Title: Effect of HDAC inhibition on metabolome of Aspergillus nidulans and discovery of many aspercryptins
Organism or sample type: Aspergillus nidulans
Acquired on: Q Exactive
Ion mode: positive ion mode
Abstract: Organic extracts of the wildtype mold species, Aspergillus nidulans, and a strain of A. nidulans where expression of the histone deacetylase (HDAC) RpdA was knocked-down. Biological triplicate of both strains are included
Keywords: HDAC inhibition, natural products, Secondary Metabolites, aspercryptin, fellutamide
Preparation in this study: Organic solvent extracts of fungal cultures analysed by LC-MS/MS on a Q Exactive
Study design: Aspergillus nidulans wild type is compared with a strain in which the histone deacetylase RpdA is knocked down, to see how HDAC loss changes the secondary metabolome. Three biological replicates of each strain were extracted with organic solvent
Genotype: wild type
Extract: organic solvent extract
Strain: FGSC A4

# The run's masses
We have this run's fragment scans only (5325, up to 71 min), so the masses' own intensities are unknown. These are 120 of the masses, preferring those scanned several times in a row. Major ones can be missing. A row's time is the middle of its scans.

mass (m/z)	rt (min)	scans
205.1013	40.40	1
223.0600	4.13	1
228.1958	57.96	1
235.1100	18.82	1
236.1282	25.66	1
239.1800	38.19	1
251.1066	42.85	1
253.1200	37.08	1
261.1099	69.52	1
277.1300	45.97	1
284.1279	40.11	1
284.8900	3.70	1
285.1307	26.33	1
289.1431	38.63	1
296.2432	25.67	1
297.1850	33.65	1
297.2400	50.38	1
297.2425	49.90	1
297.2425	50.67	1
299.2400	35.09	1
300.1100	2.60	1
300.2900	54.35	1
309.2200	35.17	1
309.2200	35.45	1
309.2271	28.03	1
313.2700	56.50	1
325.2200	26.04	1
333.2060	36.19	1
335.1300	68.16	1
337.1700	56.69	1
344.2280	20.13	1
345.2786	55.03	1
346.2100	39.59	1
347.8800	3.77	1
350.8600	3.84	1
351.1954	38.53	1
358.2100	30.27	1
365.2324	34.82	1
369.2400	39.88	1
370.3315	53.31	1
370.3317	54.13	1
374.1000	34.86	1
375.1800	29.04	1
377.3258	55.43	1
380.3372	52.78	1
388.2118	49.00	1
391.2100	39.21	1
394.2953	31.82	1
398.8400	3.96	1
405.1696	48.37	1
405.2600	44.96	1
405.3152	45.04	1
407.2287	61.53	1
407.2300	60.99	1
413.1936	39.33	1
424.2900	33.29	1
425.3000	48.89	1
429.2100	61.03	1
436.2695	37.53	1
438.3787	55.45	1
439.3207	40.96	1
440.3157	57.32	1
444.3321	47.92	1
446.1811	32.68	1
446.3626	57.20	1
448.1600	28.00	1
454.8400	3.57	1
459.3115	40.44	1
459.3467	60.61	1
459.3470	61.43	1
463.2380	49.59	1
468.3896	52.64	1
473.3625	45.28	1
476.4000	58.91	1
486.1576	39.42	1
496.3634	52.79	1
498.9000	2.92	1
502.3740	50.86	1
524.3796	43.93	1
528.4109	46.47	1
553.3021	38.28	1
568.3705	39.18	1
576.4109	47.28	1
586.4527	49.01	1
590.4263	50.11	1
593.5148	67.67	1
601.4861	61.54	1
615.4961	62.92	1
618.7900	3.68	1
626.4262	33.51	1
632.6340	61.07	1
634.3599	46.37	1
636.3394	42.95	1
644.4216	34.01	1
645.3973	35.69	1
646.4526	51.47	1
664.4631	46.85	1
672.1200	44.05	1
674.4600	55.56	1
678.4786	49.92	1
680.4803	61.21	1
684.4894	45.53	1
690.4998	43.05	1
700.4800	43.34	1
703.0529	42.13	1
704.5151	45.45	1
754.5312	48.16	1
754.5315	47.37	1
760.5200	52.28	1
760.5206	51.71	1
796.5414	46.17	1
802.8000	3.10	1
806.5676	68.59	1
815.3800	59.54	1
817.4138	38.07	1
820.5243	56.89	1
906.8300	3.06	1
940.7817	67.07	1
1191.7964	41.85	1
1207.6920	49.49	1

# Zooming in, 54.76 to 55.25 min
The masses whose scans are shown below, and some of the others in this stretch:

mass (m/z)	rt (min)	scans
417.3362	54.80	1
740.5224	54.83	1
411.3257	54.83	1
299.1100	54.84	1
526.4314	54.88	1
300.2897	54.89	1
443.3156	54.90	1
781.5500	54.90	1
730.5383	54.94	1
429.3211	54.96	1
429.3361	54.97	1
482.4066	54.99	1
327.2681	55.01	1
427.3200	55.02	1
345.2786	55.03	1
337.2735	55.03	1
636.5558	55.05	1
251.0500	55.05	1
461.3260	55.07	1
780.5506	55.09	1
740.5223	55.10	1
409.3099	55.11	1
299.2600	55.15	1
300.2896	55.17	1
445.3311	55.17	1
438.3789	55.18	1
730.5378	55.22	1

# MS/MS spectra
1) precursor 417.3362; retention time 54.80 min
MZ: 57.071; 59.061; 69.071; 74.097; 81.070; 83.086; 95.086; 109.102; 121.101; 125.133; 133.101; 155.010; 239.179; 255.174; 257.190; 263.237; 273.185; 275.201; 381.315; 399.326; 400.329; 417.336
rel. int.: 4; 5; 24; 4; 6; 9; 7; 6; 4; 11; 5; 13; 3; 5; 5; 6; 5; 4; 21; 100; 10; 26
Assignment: Ion C27H45O3+, likely [M+H]+ of C27H44O3; structure open.
Peak assignments: m/z 57.071 C4H9+; m/z 69.071 C5H9+; m/z 81.070 C6H9+; m/z 83.086 C6H11+; m/z 95.086 C7H11+; m/z 109.102 C8H13+; m/z 125.133 C9H17+; m/z 133.101 C10H13+; m/z 273.185 C18H25O2+ loss of C9H20O; m/z 275.201 C18H27O2+ loss of C9H18O; m/z 399.326 C27H43O2+ loss of H2O; m/z 417.336 precursor
Structure candidates for C27H44O3 [M+H]+, most likely first: CC(C)C(C)C=CC(C)C1CCC2C(CC3OC(=O)CC=CC3C)CC(O)CC12C, p=9%; CC(C)C(C)C=CC(C)C1CCC2C3OC(=O)C4CC(O)CCC4(C)C3CCC12C, p=8%; CC(C)C(C)C=CC(C)C1CCC2C1(C)CCC1C3CCC(O)CC34CCC12OO4 (in silico), p=7%; CC(C)CC=CC(C)C1CCC2C3CC(=O)C4CC(O)C(O)CC4(C)C3CCC12C, p=5%; not listed, p=71%

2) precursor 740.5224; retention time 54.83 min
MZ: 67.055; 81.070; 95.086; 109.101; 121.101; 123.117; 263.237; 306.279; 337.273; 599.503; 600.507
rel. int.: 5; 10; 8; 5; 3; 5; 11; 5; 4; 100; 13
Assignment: Lipid: PE 36:4 (C41H74NO8P, [M+H]+).
Peak assignments: m/z 67.055 C5H7+; m/z 81.070 C6H9+; m/z 95.086 C7H11+; m/z 109.101 C8H13+; m/z 123.117 C9H15+; m/z 263.237 C18H31O+; m/z 306.279 C20H36NO+; m/z 337.273 C21H37O3+; m/z 599.503 C39H67O4+ loss of C2H8NO4P

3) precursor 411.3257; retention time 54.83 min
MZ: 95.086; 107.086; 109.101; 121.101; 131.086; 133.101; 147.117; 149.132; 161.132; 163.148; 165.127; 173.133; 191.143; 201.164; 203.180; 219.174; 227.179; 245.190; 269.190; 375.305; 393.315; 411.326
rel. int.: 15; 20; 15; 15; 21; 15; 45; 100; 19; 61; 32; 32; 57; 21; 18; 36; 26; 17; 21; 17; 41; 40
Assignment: Ion formula C28H43O2+; adduct and structure open.
Peak assignments: m/z 95.086 C7H11+; m/z 107.086 C8H11+; m/z 109.101 C8H13+; m/z 121.101 C9H13+; m/z 131.086 C10H11+; m/z 133.101 C10H13+; m/z 147.117 C11H15+; m/z 149.132 C11H17+; m/z 161.132 C12H17+; m/z 163.148 C12H19+; m/z 165.127 C11H17O+; m/z 173.133 C13H17+; m/z 191.143 C13H19O+; m/z 201.164 C15H21+; m/z 203.180 C15H23+; m/z 219.174 C15H23O+ loss of C13H20O; m/z 227.179 C17H23+ loss of C11H20O2; m/z 245.190 C17H25O+ loss of C11H18O; m/z 269.190 C19H25O+ loss of C9H18O; m/z 375.305 C28H39+ loss of 2 H2O; m/z 393.315 C28H41O+ loss of H2O; m/z 411.326 precursor

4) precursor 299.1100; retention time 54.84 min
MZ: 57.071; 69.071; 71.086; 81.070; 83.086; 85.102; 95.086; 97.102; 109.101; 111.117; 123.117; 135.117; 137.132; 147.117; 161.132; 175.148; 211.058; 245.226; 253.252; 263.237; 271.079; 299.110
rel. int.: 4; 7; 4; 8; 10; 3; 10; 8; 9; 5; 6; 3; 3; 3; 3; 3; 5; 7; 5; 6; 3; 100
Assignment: Tentatively Triethyl citrate, CCOC(=O)CC(O)(CC(=O)OCC)C(=O)OCC (C12H20O7, [M+Na]+).
Peak assignments: m/z 57.071 C4H9+; m/z 69.071 C5H9+; m/z 71.086 C5H11+; m/z 81.070 C6H9+; m/z 83.086 C6H11+; m/z 85.102 C6H13+; m/z 95.086 C7H11+; m/z 97.102 C7H13+; m/z 109.101 C8H13+ loss of C4H7NaO7; m/z 111.117 C8H15+ loss of C4H5NaO7; m/z 123.117 C9H15+ loss of C3H5NaO7; m/z 135.117 C10H15+ loss of C2H5NaO7; m/z 137.132 C10H17+ loss of C2H3NaO7; m/z 147.117 C11H15+; m/z 211.058 C8H12NaO5+ loss of C4H8O2; m/z 271.079 C10H16NaO7+ loss of C2H4; m/z 299.110 precursor
Structure candidates for C12H20O7 [M+Na]+, most likely first: Triethyl citrate, CCOC(=O)CC(O)(CC(=O)OCC)C(=O)OCC, p=65%; not listed, p=35%

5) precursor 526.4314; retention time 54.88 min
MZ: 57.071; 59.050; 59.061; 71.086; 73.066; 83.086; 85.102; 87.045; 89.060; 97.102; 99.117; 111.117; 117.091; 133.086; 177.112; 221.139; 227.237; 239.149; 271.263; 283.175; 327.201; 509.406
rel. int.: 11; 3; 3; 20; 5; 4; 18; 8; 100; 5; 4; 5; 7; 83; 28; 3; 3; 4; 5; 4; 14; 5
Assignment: Tentatively CCCCCCCCCCCCCOCCOCCOCCOCCOCCOCCOCCO or a related isomer (C27H56O8, [M+NH4]+).
Peak assignments: m/z 57.071 C4H9+; m/z 71.086 C5H11+; m/z 73.066 C4H9O+; m/z 85.102 C6H13+; m/z 87.045 C4H7O2+; m/z 97.102 C7H13+; m/z 111.117 C8H15+; m/z 117.091 C6H13O2+; m/z 239.149 C10H23O6+; m/z 271.263 C17H35O2+; m/z 283.175 C12H27O7+; m/z 327.201 C14H31O8+ loss of C13H29N; m/z 509.406 C27H57O8+ loss of NH3

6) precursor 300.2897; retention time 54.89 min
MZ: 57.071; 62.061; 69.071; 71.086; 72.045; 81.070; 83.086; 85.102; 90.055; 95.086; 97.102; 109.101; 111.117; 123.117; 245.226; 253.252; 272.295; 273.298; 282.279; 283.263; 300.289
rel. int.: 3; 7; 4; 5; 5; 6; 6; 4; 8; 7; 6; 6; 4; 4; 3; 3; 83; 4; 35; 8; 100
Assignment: Ion C18H38NO2+, likely [M+H]+ of C18H37NO2; structure open.
Peak assignments: m/z 62.061 C2H8NO+; m/z 69.071 C5H9+; m/z 71.086 C5H11+; m/z 72.045 C3H6NO+; m/z 81.070 C6H9+; m/z 83.086 C6H11+; m/z 85.102 C6H13+; m/z 90.055 C3H8NO2+; m/z 95.086 C7H11+; m/z 97.102 C7H13+; m/z 109.101 C8H13+; m/z 111.117 C8H15+ loss of C10H23NO2; m/z 123.117 C9H15+; m/z 272.295 C17H38NO+ loss of CO; m/z 282.279 C18H36NO+ loss of H2O; m/z 283.263 C18H35O2+ loss of NH3; m/z 300.289 precursor

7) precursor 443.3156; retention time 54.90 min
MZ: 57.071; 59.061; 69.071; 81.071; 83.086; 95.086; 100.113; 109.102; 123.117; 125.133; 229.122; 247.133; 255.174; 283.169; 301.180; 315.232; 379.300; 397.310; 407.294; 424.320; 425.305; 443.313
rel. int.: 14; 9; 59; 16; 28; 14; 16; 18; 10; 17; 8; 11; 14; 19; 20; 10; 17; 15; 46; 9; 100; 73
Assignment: Mass differences fit CH2O2 to 397.310, CH2O2 + H2O to 379.300. Low-mass fragments fit 125.133 C9H17+, 123.117 C9H15+, 109.102 C8H13+, 100.113 C6H14N+, 95.086 C7H11+, 83.086 C6H11+, 81.071 C6H9+, 69.071 C5H9+. No formula scored well. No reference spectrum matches.

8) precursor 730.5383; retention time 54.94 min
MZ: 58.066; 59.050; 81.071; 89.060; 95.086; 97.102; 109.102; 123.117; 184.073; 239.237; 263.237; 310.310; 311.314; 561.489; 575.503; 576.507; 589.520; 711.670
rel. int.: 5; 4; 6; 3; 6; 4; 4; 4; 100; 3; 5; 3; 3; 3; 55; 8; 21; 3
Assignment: Ion formula C40H77NO8P+; adduct and structure open.
Peak assignments: m/z 58.066 C3H8N+; m/z 81.071 C6H9+; m/z 95.086 C7H11+; m/z 184.073 C5H15NO4P+; m/z 263.237 C18H31O+; m/z 575.503 C37H67O4+ loss of C3H10NO4P; m/z 589.520 C38H69O4+ loss of C2H8NO4P

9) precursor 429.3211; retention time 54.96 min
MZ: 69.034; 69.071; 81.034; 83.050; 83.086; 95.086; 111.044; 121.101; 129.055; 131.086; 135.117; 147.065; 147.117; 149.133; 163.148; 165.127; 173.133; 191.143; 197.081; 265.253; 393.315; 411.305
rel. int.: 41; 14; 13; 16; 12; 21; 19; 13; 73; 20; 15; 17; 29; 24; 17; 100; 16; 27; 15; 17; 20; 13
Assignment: Ion formula probably C24H45O6+.
Peak assignments: m/z 69.034 C4H5O+; m/z 69.071 C5H9+; m/z 81.034 C5H5O+; m/z 83.050 C5H7O+; m/z 83.086 C6H11+; m/z 95.086 C7H11+; m/z 111.044 C6H7O2+; m/z 121.101 C9H13+; m/z 129.055 C6H9O3+; m/z 131.086 C10H11+; m/z 135.117 C10H15+; m/z 147.065 C6H11O4+; m/z 147.117 C11H15+; m/z 149.133 C11H17+; m/z 163.148 C12H19+; m/z 165.127 C11H17O+; m/z 173.133 C13H17+; m/z 191.143 C13H19O+; m/z 197.081 C10H13O4+; m/z 265.253 C18H33O+ loss of C6H12O5

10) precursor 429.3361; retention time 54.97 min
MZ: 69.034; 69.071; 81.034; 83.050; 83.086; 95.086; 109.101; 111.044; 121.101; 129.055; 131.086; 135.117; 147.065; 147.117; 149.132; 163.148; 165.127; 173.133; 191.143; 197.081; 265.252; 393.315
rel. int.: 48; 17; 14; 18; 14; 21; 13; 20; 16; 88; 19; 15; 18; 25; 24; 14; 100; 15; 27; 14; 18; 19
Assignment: Ion formula probably C28H45O3+.
Peak assignments: m/z 69.034 C4H5O+; m/z 69.071 C5H9+; m/z 81.034 C5H5O+; m/z 83.050 C5H7O+; m/z 83.086 C6H11+; m/z 95.086 C7H11+; m/z 109.101 C8H13+; m/z 111.044 C6H7O2+; m/z 121.101 C9H13+; m/z 129.055 C6H9O3+; m/z 131.086 C10H11+; m/z 135.117 C10H15+; m/z 147.117 C11H15+; m/z 149.132 C11H17+; m/z 163.148 C12H19+; m/z 165.127 C11H17O+; m/z 173.133 C13H17+; m/z 191.143 C13H19O+; m/z 265.252 C18H33O+ loss of C10H12O2; m/z 393.315 C28H41O+ loss of 2 H2O

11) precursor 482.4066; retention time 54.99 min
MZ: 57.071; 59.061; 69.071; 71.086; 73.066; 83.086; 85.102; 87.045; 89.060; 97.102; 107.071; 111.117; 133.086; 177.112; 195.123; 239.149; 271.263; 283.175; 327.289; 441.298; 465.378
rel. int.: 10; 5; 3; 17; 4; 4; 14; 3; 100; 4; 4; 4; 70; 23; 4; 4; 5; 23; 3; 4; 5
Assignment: Ion C25H56NO7+, likely [M+NH4]+ of C25H52O7; structure open.
Peak assignments: m/z 57.071 C4H9+; m/z 71.086 C5H11+; m/z 85.102 C6H13+; m/z 111.117 C8H15+; m/z 195.123 C8H19O5+; m/z 283.175 C12H27O7+ loss of C13H29N; m/z 465.378 C25H53O7+ loss of NH3

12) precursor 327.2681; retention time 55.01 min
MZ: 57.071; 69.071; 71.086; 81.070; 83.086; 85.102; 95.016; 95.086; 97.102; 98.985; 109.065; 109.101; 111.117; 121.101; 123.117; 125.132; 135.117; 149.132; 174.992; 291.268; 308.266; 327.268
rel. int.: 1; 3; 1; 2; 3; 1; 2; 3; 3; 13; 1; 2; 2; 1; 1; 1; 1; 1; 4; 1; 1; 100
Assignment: Low-mass fragments fit 149.132 C11H17+, 135.117 C10H15+, 125.132 C9H17+, 123.117 C9H15+, 121.101 C9H13+, 111.117 C8H15+, 109.101 C8H13+, 109.065 C7H9O+, 97.102 C7H13+, 95.086 C7H11+, 85.102 C6H13+, 83.086 C6H11+, 81.070 C6H9+, 71.086 C5H11+, 69.071 C5H9+. No formula scored well. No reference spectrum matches.

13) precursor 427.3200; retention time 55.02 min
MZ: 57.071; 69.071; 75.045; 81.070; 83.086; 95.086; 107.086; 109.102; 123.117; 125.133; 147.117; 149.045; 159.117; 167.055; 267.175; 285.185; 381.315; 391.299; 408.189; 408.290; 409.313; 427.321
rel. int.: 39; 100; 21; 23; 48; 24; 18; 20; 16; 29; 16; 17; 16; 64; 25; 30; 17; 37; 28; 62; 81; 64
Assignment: Ion C28H43O3+, likely [M+H]+ of C28H42O3; structure open.
Peak assignments: m/z 57.071 C4H9+; m/z 69.071 C5H9+; m/z 75.045 C3H7O2+; m/z 81.070 C6H9+; m/z 83.086 C6H11+; m/z 95.086 C7H11+; m/z 107.086 C8H11+; m/z 109.102 C8H13+; m/z 123.117 C9H15+; m/z 125.133 C9H17+; m/z 147.117 C11H15+; m/z 159.117 C12H15+; m/z 267.175 C19H23O+ loss of C9H20O2; m/z 381.315 C27H41O+ loss of CH2O2; m/z 409.313 C28H41O2+ loss of H2O; m/z 427.321 precursor

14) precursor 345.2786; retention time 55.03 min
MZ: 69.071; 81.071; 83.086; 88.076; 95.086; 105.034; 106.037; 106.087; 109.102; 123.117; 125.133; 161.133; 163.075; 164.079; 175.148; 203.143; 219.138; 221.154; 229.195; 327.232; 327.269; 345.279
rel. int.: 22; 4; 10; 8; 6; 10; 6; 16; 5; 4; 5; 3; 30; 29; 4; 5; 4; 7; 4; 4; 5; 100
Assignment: Ion formula probably C23H37O2+.
Peak assignments: m/z 69.071 C5H9+; m/z 81.071 C6H9+; m/z 83.086 C6H11+; m/z 95.086 C7H11+; m/z 105.034 C7H5O+; m/z 109.102 C8H13+; m/z 123.117 C9H15+; m/z 125.133 C9H17+; m/z 161.133 C12H17+ loss of C11H20O2; m/z 163.075 C10H11O2+ loss of C13H26; m/z 175.148 C13H19+ loss of C10H18O2; m/z 203.143 C14H19O+ loss of C9H18O; m/z 219.138 C14H19O2+ loss of C9H18; m/z 221.154 C14H21O2+ loss of C9H16; m/z 229.195 C17H25+ loss of C6H12O2; m/z 327.269 C23H35O+ loss of H2O; m/z 345.279 precursor

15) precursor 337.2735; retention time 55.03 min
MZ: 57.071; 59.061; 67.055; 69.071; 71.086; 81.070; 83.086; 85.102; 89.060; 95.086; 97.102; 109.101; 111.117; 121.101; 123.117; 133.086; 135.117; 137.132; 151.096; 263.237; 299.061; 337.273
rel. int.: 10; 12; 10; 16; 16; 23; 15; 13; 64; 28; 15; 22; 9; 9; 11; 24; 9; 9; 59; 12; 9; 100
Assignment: Ion formula C21H37O3+; adduct and structure open.
Peak assignments: m/z 57.071 C4H9+; m/z 67.055 C5H7+; m/z 69.071 C5H9+; m/z 71.086 C5H11+; m/z 81.070 C6H9+; m/z 83.086 C6H11+; m/z 85.102 C6H13+; m/z 95.086 C7H11+; m/z 97.102 C7H13+; m/z 109.101 C8H13+; m/z 111.117 C8H15+; m/z 121.101 C9H13+; m/z 123.117 C9H15+; m/z 135.117 C10H15+; m/z 137.132 C10H17+; m/z 263.237 C18H31O+ loss of C3H6O2; m/z 337.273 precursor

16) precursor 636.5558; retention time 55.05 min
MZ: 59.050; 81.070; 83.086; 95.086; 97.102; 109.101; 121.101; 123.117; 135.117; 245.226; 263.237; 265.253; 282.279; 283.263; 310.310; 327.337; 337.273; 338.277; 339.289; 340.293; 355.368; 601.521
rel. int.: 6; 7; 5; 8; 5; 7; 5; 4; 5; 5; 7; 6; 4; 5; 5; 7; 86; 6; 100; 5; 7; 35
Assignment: The fragments point to diacylglycerol: DG 18:1_18:2, C39H70O5, [M+NH4]+.
Peak assignments: m/z 59.050 C3H7O+; m/z 81.070 C6H9+; m/z 83.086 C6H11+; m/z 95.086 C7H11+; m/z 97.102 C7H13+; m/z 109.101 C8H13+; m/z 121.101 C9H13+; m/z 123.117 C9H15+; m/z 135.117 C10H15+; m/z 245.226 C18H29+; m/z 263.237 C18H31O+; m/z 265.253 C18H33O+; m/z 282.279 C18H36NO+; m/z 283.263 C18H35O2+; m/z 310.310 C20H40NO+; m/z 337.273 C21H37O3+; m/z 339.289 C21H39O3+; m/z 601.521 C39H69O4+ loss of H2O + NH3

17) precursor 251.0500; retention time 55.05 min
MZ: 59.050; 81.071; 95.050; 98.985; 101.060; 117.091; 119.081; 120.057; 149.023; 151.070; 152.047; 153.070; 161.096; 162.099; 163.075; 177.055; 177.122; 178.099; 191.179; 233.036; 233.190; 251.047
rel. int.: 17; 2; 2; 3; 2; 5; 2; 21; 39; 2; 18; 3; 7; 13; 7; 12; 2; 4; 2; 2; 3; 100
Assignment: Low-mass fragments fit 95.050 C6H7O+, 81.071 C6H9+. No formula scored well. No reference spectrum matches.

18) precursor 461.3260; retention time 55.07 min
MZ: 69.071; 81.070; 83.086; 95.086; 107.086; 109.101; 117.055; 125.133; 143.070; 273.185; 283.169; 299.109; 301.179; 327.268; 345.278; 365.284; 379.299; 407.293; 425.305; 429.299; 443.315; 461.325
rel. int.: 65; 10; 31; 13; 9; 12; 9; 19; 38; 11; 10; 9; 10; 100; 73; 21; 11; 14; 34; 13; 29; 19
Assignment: Ion formula C28H45O5+; adduct and structure open.
Peak assignments: m/z 69.071 C5H9+; m/z 81.070 C6H9+; m/z 83.086 C6H11+; m/z 95.086 C7H11+; m/z 107.086 C8H11+; m/z 109.101 C8H13+; m/z 117.055 C5H9O3+; m/z 125.133 C9H17+; m/z 143.070 C7H11O3+; m/z 273.185 C18H25O2+ loss of C10H20O3; m/z 365.284 C26H37O+; m/z 379.299 C27H39O+; m/z 425.305 C28H41O3+ loss of 2 H2O; m/z 443.315 C28H43O4+ loss of H2O; m/z 461.325 precursor

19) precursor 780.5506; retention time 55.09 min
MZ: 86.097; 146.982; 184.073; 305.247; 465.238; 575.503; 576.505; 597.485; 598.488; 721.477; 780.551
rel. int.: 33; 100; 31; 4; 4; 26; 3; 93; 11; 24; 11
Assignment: Ion C42H80NNaO8P+, likely [M+Na]+ of C42H80NO8P; structure open. Class: Glycerophospholipids.
Peak assignments: m/z 86.097 C5H12N+; m/z 146.982 C2H5NaO4P+; m/z 721.477 C39H71NaO8P+ loss of C3H9N; m/z 780.551 precursor

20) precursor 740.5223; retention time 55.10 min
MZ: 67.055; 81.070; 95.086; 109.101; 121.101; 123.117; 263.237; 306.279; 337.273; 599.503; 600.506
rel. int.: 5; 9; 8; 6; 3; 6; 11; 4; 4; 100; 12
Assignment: Fragments are those of a phosphatidylethanolamine. Mass fits PE 36:4, C41H74NO8P, as [M+H]+. Only the total of carbons and double bonds is known.
Peak assignments: m/z 67.055 C5H7+; m/z 81.070 C6H9+; m/z 95.086 C7H11+; m/z 109.101 C8H13+; m/z 123.117 C9H15+; m/z 263.237 C18H31O+; m/z 306.279 C20H36NO+; m/z 337.273 C21H37O3+

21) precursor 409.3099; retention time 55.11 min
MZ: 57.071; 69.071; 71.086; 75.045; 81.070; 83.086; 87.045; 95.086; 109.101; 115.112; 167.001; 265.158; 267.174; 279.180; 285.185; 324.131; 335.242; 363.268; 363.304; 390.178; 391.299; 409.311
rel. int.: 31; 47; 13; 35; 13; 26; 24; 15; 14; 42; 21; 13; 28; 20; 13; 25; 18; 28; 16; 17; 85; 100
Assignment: Ion formula C28H41O2+; adduct and structure open.
Peak assignments: m/z 57.071 C4H9+; m/z 69.071 C5H9+; m/z 71.086 C5H11+; m/z 75.045 C3H7O2+; m/z 81.070 C6H9+; m/z 83.086 C6H11+; m/z 87.045 C4H7O2+; m/z 95.086 C7H11+; m/z 109.101 C8H13+; m/z 115.112 C7H15O+; m/z 363.268 C26H35O+ loss of C2H6O; m/z 391.299 C28H39O+ loss of H2O; m/z 409.311 precursor

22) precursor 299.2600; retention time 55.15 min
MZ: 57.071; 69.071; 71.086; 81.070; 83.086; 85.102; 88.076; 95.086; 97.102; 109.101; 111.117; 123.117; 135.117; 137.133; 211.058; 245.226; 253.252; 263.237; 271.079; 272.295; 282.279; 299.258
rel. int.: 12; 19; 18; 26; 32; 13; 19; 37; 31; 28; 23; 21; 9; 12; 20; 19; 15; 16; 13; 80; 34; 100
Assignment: Low-mass fragments fit 137.133 C10H17+, 123.117 C9H15+, 111.117 C8H15+, 109.101 C8H13+, 97.102 C7H13+, 95.086 C7H11+, 88.076 C4H10NO+, 85.102 C6H13+, 83.086 C6H11+, 81.070 C6H9+, 71.086 C5H11+, 69.071 C5H9+. No formula scored well. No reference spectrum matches.

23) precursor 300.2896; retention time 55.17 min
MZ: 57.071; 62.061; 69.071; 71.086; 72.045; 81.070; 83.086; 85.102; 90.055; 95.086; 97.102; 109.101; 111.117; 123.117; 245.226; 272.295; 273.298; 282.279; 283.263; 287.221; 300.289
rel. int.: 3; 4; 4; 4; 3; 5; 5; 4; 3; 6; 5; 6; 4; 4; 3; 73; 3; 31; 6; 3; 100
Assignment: Ion C18H38NO2+, likely [M+H]+ of C18H37NO2; structure open.
Peak assignments: m/z 62.061 C2H8NO+; m/z 69.071 C5H9+; m/z 71.086 C5H11+; m/z 72.045 C3H6NO+; m/z 81.070 C6H9+; m/z 83.086 C6H11+; m/z 85.102 C6H13+; m/z 90.055 C3H8NO2+; m/z 95.086 C7H11+; m/z 97.102 C7H13+; m/z 109.101 C8H13+; m/z 111.117 C8H15+ loss of C10H23NO2; m/z 123.117 C9H15+; m/z 272.295 C17H38NO+ loss of CO; m/z 282.279 C18H36NO+ loss of H2O; m/z 283.263 C18H35O2+ loss of NH3; m/z 300.289 precursor

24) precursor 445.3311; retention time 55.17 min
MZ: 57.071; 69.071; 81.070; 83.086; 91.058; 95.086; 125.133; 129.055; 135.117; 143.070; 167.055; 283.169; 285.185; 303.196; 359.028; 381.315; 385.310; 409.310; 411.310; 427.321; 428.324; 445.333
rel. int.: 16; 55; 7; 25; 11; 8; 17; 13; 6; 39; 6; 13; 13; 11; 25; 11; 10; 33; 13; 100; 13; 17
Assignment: Ion formula C28H45O4+; adduct and structure open.
Peak assignments: m/z 57.071 C4H9+; m/z 69.071 C5H9+; m/z 81.070 C6H9+; m/z 83.086 C6H11+; m/z 95.086 C7H11+; m/z 125.133 C9H17+; m/z 129.055 C6H9O3+; m/z 135.117 C10H15+; m/z 143.070 C7H11O3+; m/z 285.185 C19H25O2+ loss of C9H20O2; m/z 303.196 C19H27O3+ loss of C9H18O; m/z 381.315 C27H41O+ loss of CH2O2 + H2O; m/z 385.310 C26H41O2+ loss of C2H4O2; m/z 409.310 C28H41O2+ loss of 2 H2O; m/z 427.321 C28H43O3+ loss of H2O; m/z 445.333 precursor

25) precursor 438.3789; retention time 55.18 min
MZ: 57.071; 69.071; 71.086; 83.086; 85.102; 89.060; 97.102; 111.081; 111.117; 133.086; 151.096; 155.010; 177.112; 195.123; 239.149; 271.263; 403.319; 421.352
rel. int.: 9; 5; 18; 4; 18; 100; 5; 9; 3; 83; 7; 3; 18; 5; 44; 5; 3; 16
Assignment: Ion C23H52NO6+, likely [M+NH4]+ of C23H48O6; structure open. Class: Organooxygen compounds.
Peak assignments: m/z 57.071 C4H9+; m/z 69.071 C5H9+; m/z 71.086 C5H11+; m/z 83.086 C6H11+; m/z 85.102 C6H13+; m/z 97.102 C7H13+; m/z 111.081 C7H11O+; m/z 151.096 C6H15O4+; m/z 195.123 C8H19O5+; m/z 239.149 C10H23O6+ loss of C13H29N

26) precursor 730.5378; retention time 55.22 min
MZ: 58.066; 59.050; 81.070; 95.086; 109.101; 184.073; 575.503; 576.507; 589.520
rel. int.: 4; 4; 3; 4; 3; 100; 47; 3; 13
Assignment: Ion formula C40H77NO8P+; adduct and structure open.
Peak assignments: m/z 95.086 C7H11+; m/z 184.073 C5H15NO4P+; m/z 575.503 C37H67O4+ loss of C3H10NO4P; m/z 589.520 C38H69O4+ loss of C2H8NO4P

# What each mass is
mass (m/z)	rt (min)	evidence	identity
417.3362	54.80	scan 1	probably C27H44O3 [M+H]+
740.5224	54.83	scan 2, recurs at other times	PE 36:4, C41H74NO8P [M+H]+ (perhaps background, or a peak's tail)
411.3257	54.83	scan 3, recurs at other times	C28H43O2+ (perhaps background, or a peak's tail)
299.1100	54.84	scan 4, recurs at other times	tentatively Triethyl citrate, C12H20O7 [M+Na]+, usually a lab contaminant (perhaps background, or a peak's tail)
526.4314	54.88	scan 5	tentatively CCCCCCCCCCCCCOCCOCCOCCOCCOCCOCCOCCO or an isomer, C27H56O8 [M+NH4]+, usually a lab contaminant
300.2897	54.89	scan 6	probably C18H37NO2 [M+H]+
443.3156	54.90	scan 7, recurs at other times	not assigned (perhaps background, or a peak's tail)
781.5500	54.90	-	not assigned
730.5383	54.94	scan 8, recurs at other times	C40H77NO8P+ (perhaps background, or a peak's tail)
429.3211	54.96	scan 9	tentatively C24H45O6+
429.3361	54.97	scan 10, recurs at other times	tentatively C28H45O3+ (perhaps background, or a peak's tail)
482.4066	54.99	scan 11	probably C25H52O7 [M+NH4]+, in a PEG-type series, so probably a contaminant
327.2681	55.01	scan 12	not assigned
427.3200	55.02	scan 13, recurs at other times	probably C28H42O3 [M+H]+ (perhaps background, or a peak's tail)
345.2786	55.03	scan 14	tentatively C23H37O2+
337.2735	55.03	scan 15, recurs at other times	C21H37O3+ (perhaps background, or a peak's tail)
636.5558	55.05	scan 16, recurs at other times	DG 18:1_18:2, C39H70O5 [M+NH4]+ (perhaps background, or a peak's tail)
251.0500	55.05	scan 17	not assigned
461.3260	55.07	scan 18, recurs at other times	C28H45O5+ (perhaps background, or a peak's tail)
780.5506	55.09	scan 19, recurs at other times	probably C42H80NO8P [M+Na]+ (perhaps background, or a peak's tail)
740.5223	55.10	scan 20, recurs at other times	PE 36:4, C41H74NO8P [M+H]+ (perhaps background, or a peak's tail)
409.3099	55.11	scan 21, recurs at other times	C28H41O2+ (perhaps background, or a peak's tail)
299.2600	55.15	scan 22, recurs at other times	not assigned (perhaps background, or a peak's tail)
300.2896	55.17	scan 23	probably C18H37NO2 [M+H]+
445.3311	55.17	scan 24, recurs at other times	C28H45O4+ (perhaps background, or a peak's tail)
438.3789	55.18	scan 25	probably C23H48O6 [M+NH4]+, in a PEG-type series, so probably a contaminant
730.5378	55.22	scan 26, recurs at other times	C40H77NO8P+ (perhaps background, or a peak's tail)